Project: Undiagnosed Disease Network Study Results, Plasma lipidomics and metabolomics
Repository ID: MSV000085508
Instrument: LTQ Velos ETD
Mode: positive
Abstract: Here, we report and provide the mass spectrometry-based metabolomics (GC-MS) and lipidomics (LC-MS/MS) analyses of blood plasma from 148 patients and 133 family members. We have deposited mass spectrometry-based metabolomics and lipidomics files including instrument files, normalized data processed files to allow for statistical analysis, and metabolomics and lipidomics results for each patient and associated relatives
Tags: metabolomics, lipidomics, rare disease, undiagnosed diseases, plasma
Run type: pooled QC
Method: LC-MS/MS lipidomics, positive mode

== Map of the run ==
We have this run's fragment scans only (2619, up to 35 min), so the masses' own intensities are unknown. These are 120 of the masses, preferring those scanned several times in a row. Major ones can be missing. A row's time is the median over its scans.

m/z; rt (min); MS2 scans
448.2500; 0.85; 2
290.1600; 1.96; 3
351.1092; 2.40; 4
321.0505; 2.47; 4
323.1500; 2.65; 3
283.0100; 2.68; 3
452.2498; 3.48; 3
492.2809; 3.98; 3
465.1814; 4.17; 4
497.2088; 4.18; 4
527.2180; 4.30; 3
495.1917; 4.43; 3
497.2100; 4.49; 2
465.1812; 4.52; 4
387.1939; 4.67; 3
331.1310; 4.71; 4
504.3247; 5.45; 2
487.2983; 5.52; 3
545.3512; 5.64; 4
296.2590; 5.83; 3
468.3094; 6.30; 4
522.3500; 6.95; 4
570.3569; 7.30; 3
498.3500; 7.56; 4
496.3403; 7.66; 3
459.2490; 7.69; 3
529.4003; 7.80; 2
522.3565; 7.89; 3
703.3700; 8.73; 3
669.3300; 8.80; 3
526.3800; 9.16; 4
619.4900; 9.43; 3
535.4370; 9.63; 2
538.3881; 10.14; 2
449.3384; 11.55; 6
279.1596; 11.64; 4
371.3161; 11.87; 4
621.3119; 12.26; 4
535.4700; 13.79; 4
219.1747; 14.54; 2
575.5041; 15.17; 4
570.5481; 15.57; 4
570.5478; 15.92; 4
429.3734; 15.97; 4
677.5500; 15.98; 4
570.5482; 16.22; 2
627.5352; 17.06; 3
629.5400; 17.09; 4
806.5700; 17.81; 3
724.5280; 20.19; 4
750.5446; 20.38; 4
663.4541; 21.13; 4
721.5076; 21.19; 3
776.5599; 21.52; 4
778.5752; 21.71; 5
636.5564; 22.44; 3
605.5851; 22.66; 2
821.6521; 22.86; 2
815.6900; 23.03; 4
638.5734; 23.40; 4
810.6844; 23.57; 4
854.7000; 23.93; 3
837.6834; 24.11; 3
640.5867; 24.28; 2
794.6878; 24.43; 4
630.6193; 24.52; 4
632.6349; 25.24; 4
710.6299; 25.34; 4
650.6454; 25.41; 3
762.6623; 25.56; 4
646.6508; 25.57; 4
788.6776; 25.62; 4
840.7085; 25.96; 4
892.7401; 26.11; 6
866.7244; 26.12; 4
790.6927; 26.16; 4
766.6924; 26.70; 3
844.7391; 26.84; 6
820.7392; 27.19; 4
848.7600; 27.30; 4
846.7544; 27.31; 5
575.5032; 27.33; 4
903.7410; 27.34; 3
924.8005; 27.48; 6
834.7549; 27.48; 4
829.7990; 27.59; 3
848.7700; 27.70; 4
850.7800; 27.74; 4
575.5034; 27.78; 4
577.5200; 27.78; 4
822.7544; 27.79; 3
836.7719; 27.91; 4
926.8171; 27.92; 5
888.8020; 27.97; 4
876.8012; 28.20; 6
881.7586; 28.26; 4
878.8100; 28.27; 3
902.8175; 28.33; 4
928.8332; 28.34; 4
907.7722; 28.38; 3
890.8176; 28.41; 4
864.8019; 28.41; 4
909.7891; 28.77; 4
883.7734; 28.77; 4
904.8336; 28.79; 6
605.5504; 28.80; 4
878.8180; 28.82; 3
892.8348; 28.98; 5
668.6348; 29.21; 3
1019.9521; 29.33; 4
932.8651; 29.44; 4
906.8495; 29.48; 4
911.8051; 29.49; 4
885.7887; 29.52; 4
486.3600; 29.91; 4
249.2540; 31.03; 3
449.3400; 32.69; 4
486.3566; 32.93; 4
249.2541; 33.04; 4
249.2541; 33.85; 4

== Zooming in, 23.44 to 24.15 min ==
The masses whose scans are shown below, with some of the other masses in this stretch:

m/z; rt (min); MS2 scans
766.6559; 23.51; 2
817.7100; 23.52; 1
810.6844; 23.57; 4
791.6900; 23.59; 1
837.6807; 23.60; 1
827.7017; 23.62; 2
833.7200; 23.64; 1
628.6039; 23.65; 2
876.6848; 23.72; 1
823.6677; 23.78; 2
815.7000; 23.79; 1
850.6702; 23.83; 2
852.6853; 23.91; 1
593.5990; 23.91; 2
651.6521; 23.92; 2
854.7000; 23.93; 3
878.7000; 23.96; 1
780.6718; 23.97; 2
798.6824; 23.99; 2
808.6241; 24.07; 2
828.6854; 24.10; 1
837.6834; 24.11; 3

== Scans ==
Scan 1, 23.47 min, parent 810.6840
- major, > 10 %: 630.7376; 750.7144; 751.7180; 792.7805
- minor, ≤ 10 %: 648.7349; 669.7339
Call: Tentative composition C48H92NO8+. This scan alone may not settle the call. Much of the strong signal is not assigned to this ion.

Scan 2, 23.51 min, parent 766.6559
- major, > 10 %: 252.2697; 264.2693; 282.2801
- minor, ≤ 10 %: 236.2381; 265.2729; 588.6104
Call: Ion C46H88NO7+, likely [M+H-H2O]+ of C46H89NO8; structure open. Class: Sphingolipids.
Assigned peaks:
588.6104 = C40H78NO+
282.2801 = C18H36NO+
264.2693 = C18H34N+
252.2697 = C17H34N+
236.2381 = C16H30N+

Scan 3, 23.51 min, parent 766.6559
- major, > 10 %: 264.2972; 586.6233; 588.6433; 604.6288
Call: Composition C46H88NO7+; not identified further. This scan alone may not settle the call.

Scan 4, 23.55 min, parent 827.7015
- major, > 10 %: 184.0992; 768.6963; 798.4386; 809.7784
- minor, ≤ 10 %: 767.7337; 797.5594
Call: A weak lead: SM 43:2;O2, C48H95N2O6P, [M+H]+.
Assigned peaks:
184.0992 = C12H12N2+•

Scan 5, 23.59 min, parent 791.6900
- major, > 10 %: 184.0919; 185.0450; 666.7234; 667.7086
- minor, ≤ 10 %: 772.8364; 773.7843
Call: Tentative composition C45H94N2O6P+. What was isolated is the M+2 isotope of that ion.

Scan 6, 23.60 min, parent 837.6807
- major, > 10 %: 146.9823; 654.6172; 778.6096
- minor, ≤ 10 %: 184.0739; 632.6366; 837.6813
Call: Probably SM 42:1;O2, C47H95N2O6P, as [M+Na]+.
Assigned peaks:
837.6813 = precursor
778.6096 = C44H86NNaO6P+ (loss of C3H9N)
632.6366 = C42H82NO2+
146.9823 = C2H5NaO4P+

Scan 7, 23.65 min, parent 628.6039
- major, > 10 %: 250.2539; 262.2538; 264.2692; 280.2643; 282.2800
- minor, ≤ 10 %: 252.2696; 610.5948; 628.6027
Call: Lipid: Cer 42:3;O2 (C42H79NO3, [M+H-H2O]+).
Assigned peaks:
628.6027 = precursor
610.5948 = C42H76NO+ (loss of H2O)
282.2800 = C18H36NO+
280.2643 = C18H34NO+
264.2692 = C18H34N+
262.2538 = C18H32N+
252.2696 = C17H34N+
250.2539 = C17H32N+

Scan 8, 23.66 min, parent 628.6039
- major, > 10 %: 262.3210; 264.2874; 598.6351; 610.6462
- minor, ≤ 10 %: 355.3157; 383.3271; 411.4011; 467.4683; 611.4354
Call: Composition C42H78NO2+; not identified further. This scan alone may not settle the call. Much of the strong signal is not assigned to this ion.

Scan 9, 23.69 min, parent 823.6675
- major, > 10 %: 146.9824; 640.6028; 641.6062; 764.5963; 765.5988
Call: Ion C46H93N2NaO6P+, likely [M+Na]+ of C46H93N2O6P; structure open. Class: Sphingolipids.
Assigned peaks:
764.5963 = C43H84NNaO6P+ (loss of C3H9N)
146.9824 = C2H5NaO4P+

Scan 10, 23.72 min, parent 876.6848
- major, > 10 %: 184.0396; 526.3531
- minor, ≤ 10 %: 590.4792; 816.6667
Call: Probably PC O-44:6, C52H94NO7P, as [M+H]+. This scan alone may not settle the call.
Assigned peaks:
816.6667 = C50H91NO5P+ (loss of C2H4O2)
184.0396 = C11H6NO2+

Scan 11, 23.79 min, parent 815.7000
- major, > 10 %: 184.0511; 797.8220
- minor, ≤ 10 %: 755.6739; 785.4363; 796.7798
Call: Tentative composition C47H96N2O6P+. This scan alone may not settle the call.

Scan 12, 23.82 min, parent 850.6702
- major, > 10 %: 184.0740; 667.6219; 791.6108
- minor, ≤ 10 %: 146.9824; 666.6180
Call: Lipid PC O-42:5 (C50H92NO7P, [M+H]+); chains and positions are not fixed.
Assigned peaks:
666.6180 = C45H80NO2+
184.0740 = C5H15NO4P+

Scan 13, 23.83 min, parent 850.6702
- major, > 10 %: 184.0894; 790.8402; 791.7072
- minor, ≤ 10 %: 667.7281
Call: Composition C50H93NO7P+; not identified further. This scan alone may not settle the call.

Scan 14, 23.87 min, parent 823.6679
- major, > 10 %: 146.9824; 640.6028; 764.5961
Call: Ion C46H93N2NaO6P+, likely [M+Na]+ of C46H93N2O6P; structure open. Class: Sphingolipids.
Assigned peaks:
764.5961 = C43H84NNaO6P+ (loss of C3H9N)
146.9824 = C2H5NaO4P+

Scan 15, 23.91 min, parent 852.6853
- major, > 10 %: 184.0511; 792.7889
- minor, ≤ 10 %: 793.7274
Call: Tentative composition C50H95NO7P+. Class: Glycerophospholipids. This scan alone may not settle the call.
Assigned peaks:
184.0511 = C12H8O2+•

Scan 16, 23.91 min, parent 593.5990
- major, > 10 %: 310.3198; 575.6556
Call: Tentative composition C38H77N2O2+. This scan alone may not settle the call. Much of the strong signal is not assigned to this ion.

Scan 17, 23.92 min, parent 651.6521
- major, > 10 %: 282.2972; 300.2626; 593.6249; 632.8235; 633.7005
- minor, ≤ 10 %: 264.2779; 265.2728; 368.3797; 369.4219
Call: Reads as inorganic or metal-containing ion. This scan alone may not settle the call.

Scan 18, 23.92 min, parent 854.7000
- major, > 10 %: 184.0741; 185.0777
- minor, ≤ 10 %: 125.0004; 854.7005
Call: Level 3: PC O-42:3 | C50H96NO7P | [M+H]+.
Assigned peaks:
854.7005 = precursor
184.0741 = C5H15NO4P+
125.0004 = C2H6O4P+

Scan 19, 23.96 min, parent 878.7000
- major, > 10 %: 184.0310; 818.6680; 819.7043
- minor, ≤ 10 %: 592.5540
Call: Probably PC O-44:5, C52H96NO7P, as [M+H]+. This scan alone may not settle the call.

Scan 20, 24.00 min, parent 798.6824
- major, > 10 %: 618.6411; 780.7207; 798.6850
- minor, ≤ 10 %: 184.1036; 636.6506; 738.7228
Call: Composition C47H92NO8+; not identified further. This scan alone may not settle the call. Much of the strong signal is not assigned to this ion.

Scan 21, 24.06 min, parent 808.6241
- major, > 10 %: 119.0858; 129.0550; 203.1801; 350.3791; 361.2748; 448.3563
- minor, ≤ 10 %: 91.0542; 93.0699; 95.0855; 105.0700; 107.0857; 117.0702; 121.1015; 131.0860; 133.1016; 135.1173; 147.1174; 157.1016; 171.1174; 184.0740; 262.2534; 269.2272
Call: Composition C47H87NO7P+; not identified further. Class: Glycerophospholipids.
Assigned peaks:
448.3563 = C24H51NO4P+
361.2748 = C23H37O3+
350.3791 = C24H48N+
269.2272 = C20H29+
262.2534 = C18H32N+
203.1801 = C15H23+
184.0740 = C5H15NO4P+
171.1174 = C13H15+
157.1016 = C12H13+
147.1174 = C11H15+
135.1173 = C10H15+
133.1016 = C10H13+
131.0860 = C10H11+
129.0550 = C6H9O3+
121.1015 = C9H13+
119.0858 = C9H11+
117.0702 = C9H9+
107.0857 = C8H11+
105.0700 = C8H9+
95.0855 = C7H11+
93.0699 = C7H9+
91.0542 = C7H7+

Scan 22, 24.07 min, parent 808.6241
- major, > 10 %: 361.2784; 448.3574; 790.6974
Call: Composition C47H87NO7P+; not identified further. Class: Glycerophospholipids. This scan alone may not settle the call.
Assigned peaks:
448.3574 = C24H51NO4P+
361.2784 = C26H35N+•

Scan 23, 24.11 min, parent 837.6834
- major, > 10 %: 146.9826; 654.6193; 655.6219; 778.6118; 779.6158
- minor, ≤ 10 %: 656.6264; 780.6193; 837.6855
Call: Ion C47H95N2NaO6P+, likely [M+Na]+ of C47H95N2O6P; structure open. Class: Sphingolipids.
Assigned peaks:
837.6855 = precursor
778.6118 = C44H86NNaO6P+ (loss of C3H9N)
146.9826 = C2H5NaO4P+

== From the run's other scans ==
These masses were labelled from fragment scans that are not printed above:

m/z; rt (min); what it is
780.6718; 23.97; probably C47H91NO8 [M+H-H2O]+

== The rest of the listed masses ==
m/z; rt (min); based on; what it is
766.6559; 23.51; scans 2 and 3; probably C46H89NO8 [M+H-H2O]+
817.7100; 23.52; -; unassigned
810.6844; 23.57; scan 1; tentatively C48H92NO8+ (the spectrum may be mixed)
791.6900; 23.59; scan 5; perhaps an isotope peak of C45H94N2O6P+
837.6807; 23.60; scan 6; likely SM 42:1;O2, C47H95N2O6P [M+Na]+
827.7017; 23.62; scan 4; tentatively SM 43:2;O2, C48H95N2O6P [M+H]+
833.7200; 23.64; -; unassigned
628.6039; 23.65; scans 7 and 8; Cer 42:3;O2, C42H79NO3 [M+H-H2O]+
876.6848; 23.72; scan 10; likely PC O-44:6, C52H94NO7P [M+H]+
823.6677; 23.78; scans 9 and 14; probably C46H93N2O6P [M+Na]+
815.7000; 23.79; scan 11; tentatively C47H96N2O6P+
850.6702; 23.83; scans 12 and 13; PC O-42:5, C50H92NO7P [M+H]+
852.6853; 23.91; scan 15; tentatively C50H95NO7P+
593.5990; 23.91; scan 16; tentatively C38H77N2O2+ (the spectrum may be mixed)
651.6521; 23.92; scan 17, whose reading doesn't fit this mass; unassigned
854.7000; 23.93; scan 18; PC O-42:3, C50H96NO7P [M+H]+
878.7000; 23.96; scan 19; likely PC O-44:5, C52H96NO7P [M+H]+
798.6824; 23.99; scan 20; probably C47H92NO8+ (the spectrum may be mixed)
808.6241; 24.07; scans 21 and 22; C47H87NO7P+
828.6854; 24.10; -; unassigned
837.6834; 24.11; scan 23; probably C47H95N2O6P [M+Na]+